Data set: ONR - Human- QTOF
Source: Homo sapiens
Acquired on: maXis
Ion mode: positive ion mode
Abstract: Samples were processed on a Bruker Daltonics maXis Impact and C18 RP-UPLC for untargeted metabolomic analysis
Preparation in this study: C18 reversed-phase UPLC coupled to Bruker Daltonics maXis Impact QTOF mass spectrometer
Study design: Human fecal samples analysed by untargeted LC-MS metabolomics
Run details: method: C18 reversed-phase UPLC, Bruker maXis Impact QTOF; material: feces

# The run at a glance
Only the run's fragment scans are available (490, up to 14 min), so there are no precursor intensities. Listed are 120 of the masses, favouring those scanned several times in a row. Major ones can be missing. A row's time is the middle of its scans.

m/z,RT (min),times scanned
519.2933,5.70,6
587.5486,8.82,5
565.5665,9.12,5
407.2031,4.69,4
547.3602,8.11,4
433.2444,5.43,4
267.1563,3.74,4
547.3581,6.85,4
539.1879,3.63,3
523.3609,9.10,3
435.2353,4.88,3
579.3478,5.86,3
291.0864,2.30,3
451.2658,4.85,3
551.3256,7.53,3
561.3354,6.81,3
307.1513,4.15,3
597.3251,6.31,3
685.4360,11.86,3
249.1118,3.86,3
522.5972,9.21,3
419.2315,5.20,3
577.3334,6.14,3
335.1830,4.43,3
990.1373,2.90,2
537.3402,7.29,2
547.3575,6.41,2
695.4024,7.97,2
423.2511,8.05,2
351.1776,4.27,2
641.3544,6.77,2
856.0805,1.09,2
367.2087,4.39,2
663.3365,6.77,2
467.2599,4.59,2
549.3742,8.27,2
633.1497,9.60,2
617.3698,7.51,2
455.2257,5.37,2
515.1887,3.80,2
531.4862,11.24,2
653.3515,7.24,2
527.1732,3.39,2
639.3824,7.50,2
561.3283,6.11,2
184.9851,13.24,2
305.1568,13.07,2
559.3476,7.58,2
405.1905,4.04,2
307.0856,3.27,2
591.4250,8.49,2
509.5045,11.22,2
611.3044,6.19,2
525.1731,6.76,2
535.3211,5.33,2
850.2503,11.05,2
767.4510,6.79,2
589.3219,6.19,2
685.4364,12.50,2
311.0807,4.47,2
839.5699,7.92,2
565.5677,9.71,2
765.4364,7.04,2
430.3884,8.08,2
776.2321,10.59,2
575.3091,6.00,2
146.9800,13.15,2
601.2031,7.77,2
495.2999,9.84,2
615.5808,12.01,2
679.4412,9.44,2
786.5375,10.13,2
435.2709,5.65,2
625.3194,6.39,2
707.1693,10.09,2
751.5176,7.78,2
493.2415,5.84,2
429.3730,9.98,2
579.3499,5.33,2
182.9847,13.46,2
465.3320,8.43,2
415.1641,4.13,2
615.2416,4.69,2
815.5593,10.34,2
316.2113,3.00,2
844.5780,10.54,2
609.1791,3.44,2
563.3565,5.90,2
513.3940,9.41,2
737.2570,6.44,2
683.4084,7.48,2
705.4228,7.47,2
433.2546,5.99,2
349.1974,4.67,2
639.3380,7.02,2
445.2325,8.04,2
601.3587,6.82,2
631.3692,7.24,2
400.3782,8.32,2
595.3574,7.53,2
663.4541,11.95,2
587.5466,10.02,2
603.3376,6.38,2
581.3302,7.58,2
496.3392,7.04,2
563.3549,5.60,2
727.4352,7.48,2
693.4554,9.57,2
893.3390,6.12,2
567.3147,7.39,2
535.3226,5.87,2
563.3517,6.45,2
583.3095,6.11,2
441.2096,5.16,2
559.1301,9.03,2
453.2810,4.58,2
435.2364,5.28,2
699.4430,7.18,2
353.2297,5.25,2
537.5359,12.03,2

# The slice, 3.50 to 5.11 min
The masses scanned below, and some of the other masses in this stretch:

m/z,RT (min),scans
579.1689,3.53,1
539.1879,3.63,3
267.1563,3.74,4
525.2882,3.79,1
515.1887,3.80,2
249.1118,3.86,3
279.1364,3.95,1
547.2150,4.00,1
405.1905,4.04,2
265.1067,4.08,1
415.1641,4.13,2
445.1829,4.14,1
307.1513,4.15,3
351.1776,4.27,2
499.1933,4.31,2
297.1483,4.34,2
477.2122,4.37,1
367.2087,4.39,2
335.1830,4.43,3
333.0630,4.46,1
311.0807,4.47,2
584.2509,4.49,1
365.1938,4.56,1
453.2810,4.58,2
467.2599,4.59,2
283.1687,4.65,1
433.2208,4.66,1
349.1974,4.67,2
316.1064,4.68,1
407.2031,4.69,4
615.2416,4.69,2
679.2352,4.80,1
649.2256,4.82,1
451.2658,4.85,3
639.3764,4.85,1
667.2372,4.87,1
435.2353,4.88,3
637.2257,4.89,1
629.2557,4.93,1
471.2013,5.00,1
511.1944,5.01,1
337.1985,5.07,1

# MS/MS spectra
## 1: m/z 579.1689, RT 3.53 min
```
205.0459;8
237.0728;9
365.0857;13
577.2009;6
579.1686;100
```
Ion formula C25H32NaO14+; adduct and structure open. (p = 0.94).
Candidates for C25H32O14 [M+Na]+, with the chance of each:
  CC(=CCCC(=CCO)C(=O)O)C(=O)OC1C2OC2(C)C2C(OC3OC(CO)C(O)C(=O)C3O)OC=CC12O (in silico) (10%)
  none of these (90%)
Annotated peaks:
  205.0459 C9H10NaO4+
  237.0728 C10H14NaO5+
  579.1686 precursor

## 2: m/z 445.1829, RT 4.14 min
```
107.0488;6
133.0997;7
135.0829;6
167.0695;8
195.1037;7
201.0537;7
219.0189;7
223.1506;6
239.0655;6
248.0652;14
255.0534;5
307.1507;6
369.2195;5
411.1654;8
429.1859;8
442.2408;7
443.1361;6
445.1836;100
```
Tentative composition C22H30NaO8+. Another ion of the same compound would help confirm this.

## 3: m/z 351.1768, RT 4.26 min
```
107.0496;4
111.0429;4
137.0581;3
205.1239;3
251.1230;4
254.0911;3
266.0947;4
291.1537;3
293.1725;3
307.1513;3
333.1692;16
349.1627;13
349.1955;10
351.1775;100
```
Ion formula C17H28NaO6+; adduct and structure open. This scan alone may not settle the call.

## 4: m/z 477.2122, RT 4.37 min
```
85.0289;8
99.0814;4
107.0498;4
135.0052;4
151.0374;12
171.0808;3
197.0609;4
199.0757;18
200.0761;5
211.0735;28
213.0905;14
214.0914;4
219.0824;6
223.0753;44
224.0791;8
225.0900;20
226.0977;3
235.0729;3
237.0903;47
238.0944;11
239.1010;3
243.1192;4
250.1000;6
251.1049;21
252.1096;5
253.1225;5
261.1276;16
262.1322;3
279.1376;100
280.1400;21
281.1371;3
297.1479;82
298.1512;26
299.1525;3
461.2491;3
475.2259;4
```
Likely formula C25H32O9 ([M+H]+, ion C25H33O9+). (p = 0.98).
Annotated peaks:
  85.0289 C4H5O2+
  107.0498 C7H7O+
  199.0757 C13H11O2+
  213.0905 C14H13O2+
  223.0753 C15H11O2+
  225.0900 C15H13O2+
  237.0903 C16H13O2+
  251.1049 C17H15O2+
  253.1225 C17H17O2+
  261.1276 C19H17O+
  279.1376 C19H19O2+
  297.1479 C19H21O3+

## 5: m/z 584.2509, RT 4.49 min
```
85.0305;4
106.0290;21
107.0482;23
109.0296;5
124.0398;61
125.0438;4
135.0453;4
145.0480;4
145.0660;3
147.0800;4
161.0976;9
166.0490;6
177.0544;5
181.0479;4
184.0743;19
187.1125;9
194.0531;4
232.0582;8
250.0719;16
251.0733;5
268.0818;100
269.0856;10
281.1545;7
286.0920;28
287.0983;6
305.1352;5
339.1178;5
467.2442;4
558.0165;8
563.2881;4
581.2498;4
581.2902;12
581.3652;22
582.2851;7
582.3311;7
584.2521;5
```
Likely formula C31H37NO10 ([M+H]+, ion C31H38NO10+). (p = 0.93).
Candidates for C31H37NO10 [M+H]+, with the chance of each:
  O=C(OCC1OC(OC(CCc2ccc(O)cc2)CC(O)CCc2ccc(O)cc2)C(O)C(O)C1O)c1cccnc1 (in silico) (20%)
  none of these (80%)
Annotated peaks:
  106.0290 C6H4NO+
  107.0482 C7H7O+
  109.0296 C6H5O2+
  124.0398 C6H6NO2+
  147.0800 C10H11O+
  166.0490 C8H8NO3+
  177.0544 C10H9O3+
  187.1125 C13H15O+
  250.0719 C12H12NO5+
  268.0818 C12H14NO6+
  281.1545 C19H21O2+
  286.0920 C12H16NO7+
  584.2521 precursor

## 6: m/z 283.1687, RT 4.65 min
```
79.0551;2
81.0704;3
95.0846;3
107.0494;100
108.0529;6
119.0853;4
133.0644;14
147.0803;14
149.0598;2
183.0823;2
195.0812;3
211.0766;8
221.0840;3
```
Ion formula C19H23O2+; adduct and structure open. (p = 1.00).
Candidates for C19H24O3 [M+H-H2O]+, with the chance of each:
  Centrolobol, Oc1ccc(CCCCC(O)CCc2ccc(O)cc2)cc1 (10%)
  none of these (90%)
Annotated peaks:
  107.0494 C7H7O+
  133.0644 C9H9O+
  147.0803 C10H11O+
  211.0766 C14H11O2+ loss of C5H12

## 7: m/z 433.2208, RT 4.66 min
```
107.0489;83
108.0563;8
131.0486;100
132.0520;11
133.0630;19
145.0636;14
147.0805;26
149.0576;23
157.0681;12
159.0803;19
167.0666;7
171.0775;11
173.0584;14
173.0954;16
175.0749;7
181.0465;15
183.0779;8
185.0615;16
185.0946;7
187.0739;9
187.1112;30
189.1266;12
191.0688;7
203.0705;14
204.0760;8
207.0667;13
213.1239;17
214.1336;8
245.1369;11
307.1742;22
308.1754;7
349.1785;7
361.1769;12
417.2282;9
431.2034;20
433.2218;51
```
Likely formula C24H32O7 ([M+H]+, ion C24H33O7+). (p = 0.83).
Annotated peaks:
  107.0489 C7H7O+
  131.0486 C9H7O+
  145.0636 C10H9O+
  147.0805 C10H11O+
  159.0803 C11H11O+
  173.0584 C11H9O2+
  173.0954 C12H13O+
  175.0749 C11H11O2+
  185.0946 C13H13O+
  187.0739 C12H11O2+
  187.1112 C13H15O+
  189.1266 C13H17O+
  191.0688 C11H11O3+
  203.0705 C12H11O3+
  207.0667 C11H11O4+
  245.1369 C12H21O5+
  307.1742 C14H27O7+
  349.1785 C23H25O3+
  361.1769 C24H25O3+
  433.2218 precursor

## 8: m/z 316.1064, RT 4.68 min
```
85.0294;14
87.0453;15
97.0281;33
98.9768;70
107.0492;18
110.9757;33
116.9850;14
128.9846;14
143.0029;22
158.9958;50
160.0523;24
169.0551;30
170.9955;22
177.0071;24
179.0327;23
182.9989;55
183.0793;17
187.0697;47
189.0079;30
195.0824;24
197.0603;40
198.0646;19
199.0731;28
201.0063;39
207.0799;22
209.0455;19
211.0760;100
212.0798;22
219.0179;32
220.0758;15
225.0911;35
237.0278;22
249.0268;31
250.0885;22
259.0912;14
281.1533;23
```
By mass alone: 87.0453 C4H7O2+, 85.0294 C4H5O2+. No confident formula. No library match.

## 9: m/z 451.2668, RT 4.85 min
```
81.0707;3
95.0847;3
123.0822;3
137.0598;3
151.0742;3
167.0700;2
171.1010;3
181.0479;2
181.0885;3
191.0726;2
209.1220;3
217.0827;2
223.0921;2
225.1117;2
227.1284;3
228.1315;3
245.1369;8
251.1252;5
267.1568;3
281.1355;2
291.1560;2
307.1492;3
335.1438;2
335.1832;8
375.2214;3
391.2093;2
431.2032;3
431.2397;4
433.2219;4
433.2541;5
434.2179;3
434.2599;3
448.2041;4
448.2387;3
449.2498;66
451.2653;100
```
Ranked ion formulas (unconfirmed): C20H39N2O9+, score 0.14. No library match.

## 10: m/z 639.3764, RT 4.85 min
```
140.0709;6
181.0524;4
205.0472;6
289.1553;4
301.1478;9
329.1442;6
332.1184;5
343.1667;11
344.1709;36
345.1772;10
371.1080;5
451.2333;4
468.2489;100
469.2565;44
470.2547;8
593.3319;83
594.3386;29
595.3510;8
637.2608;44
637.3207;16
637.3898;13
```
Likely formula C35H50N4O7 ([M+H]+, ion C35H51N4O7+). (p = 0.89). Class: Tetrapyrroles and derivatives.
Annotated peaks:
  140.0709 C7H10NO2+
  289.1553 C16H21N2O3+
  329.1442 C13H21N4O6+
  332.1184 C23H14N3+
  344.1709 C16H26NO7+
  451.2333 C25H31N4O4+
  468.2489 C26H34N3O5+
  469.2565 C28H37O6+
  593.3319 C33H45N4O6+ loss of C2H6O
  595.3510 C33H47N4O6+ loss of C2H4O

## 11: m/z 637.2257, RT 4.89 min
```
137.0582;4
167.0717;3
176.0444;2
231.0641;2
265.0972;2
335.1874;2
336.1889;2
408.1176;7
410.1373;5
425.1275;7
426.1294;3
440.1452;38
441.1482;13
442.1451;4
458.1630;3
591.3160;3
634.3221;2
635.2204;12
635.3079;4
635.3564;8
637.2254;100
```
Tentative composition C32H38NaO12+. This scan alone may not settle the call. (p = 0.83).
Candidates for C32H38O12 [M+Na]+, with the chance of each:
  buddlenol C, COc1cc(C(O)C(CO)Oc2c(OC)cc(C3OCC4C(c5cc(OC)c(O)c(OC)c5)OCC34)cc2OC)ccc1O (11%)
  COc1ccc(C(O)C(CO)Oc2c(OC)cc(C3OCC4C(c5cc(OC)c(O)c(OC)c5)OCC34)cc2OC)cc1O (7%)
  COc1cc(C2OCC3C(c4cc(OC)c(OC(CO)C(O)c5cc(OC)c(O)c(OC)c5)c(OC)c4)OCC23)ccc1O (4%)
  COc1cc(C2OCC3C(c4cc(OC)c(OC(CO)C(O)c5cccc(O)c5OC)c(OC)c4)OCC23)cc(OC)c1O (4%)
  COc1cc(C(O)C(CO)Oc2c(OC)cc(C3OC(c4cc(OC)c(O)c(OC)c4)C4COCC34)cc2OC)ccc1O (3%)
  none of these (71%)
Annotated peaks:
  137.0582 C6H10NaO2+
  335.1874 C19H27O5+
  637.2254 precursor

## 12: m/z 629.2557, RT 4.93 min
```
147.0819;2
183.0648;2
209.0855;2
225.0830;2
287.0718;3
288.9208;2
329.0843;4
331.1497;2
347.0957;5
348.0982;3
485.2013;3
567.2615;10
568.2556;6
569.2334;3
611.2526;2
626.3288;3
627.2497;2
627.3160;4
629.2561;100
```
Tentative composition C31H42NaO12+. (p = 0.61).
Annotated peaks:
  183.0648 C9H11O4+
  348.0982 C19H17NaO5+•
  568.2556 C28H40O12+•
  569.2334 C29H38NaO10+ loss of C2H4O2

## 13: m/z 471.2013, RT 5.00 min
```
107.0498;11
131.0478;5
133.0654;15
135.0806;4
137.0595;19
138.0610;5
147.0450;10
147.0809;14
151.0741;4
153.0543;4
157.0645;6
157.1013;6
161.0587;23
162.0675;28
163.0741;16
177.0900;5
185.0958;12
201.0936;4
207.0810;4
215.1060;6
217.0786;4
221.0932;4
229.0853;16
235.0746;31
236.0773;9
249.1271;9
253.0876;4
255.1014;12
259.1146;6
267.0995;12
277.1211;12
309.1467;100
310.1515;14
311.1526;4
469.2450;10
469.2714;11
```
Tentative composition C26H31O8+. (p = 0.54).
Annotated peaks:
  107.0498 C7H7O+
  133.0654 C9H9O+
  135.0806 C9H11O+
  137.0595 C8H9O2+
  147.0450 C9H7O2+
  147.0809 C10H11O+
  153.0543 C8H9O3+
  157.0645 C11H9O+
  157.1013 C12H13+
  161.0587 C10H9O2+
  162.0675 C10H10O2+•
  163.0741 C10H11O2+
  177.0900 C11H13O2+
  185.0958 C13H13O+
  207.0810 C15H11O+
  215.1060 C14H15O2+
  229.0853 C14H13O3+
  235.0746 C16H11O2+
  249.1271 C18H17O+
  253.0876 C16H13O3+
  255.1014 C16H15O3+
  267.0995 C17H15O3+
  277.1211 C19H17O2+
  309.1467 C20H21O3+

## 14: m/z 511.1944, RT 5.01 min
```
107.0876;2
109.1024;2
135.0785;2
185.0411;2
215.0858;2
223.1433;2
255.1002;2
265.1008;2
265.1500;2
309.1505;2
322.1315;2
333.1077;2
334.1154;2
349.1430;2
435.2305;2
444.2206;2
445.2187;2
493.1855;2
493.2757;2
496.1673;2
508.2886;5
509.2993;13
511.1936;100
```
Losses from the precursor: H2O to 493.1855, C6H10O5 to 349.1430. By mass alone: 109.1024 C8H13+. No confident formula. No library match.

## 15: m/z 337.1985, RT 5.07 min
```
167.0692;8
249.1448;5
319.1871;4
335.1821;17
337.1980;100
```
Likely formula C17H30O5 ([M+Na]+, ion C17H30NaO5+).

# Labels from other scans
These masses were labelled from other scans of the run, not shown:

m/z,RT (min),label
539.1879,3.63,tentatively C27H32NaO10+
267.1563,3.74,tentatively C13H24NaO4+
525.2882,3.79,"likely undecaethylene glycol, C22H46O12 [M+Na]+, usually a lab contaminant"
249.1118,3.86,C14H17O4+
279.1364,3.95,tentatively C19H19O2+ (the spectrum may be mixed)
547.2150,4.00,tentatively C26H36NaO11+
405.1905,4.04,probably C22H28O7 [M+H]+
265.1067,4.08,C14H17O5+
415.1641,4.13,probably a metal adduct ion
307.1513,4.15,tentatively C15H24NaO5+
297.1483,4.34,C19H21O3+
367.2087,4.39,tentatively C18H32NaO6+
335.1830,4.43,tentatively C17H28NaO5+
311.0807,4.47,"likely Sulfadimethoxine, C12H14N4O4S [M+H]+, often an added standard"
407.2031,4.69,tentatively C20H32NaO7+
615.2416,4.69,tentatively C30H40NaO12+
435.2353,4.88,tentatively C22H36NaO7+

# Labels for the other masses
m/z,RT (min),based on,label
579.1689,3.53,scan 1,C25H32NaO14+
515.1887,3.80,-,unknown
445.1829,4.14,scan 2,tentatively C22H30NaO8+
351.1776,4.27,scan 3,probably C17H28NaO6+
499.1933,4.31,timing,probably [M+Na]+ of the molecule that gives 477.2122 (C25H32O9)
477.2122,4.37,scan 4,probably C25H32O9 [M+H]+
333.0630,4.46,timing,"probably [M+Na]+ of the molecule that gives 311.0807 (likely Sulfadimethoxine), often an added standard"
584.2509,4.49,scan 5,probably C31H37NO10 [M+H]+
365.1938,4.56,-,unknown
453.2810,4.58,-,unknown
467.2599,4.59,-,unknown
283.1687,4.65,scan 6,C19H23O2+
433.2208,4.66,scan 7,probably C24H32O7 [M+H]+
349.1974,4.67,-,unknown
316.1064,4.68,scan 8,unknown
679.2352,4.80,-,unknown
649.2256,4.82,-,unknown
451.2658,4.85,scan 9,unknown
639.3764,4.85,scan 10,probably C35H50N4O7 [M+H]+
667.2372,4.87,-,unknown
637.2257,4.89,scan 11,tentatively C32H38NaO12+
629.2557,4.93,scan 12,tentatively C31H42NaO12+
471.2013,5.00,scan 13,tentatively C26H31O8+
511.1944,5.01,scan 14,unknown
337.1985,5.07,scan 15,probably C17H30O5 [M+Na]+

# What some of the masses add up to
- At 4.37 min, 2 masses probably come from one molecule, C25H32O9: 477.2122 [M+H]+ and 499.1933 [M+Na]+.
- At 4.47 min, 2 masses probably come from one molecule, likely Sulfadimethoxine (C12H14N4O4S), often an added standard: 311.0807 [M+H]+ and 333.0630 [M+Na]+.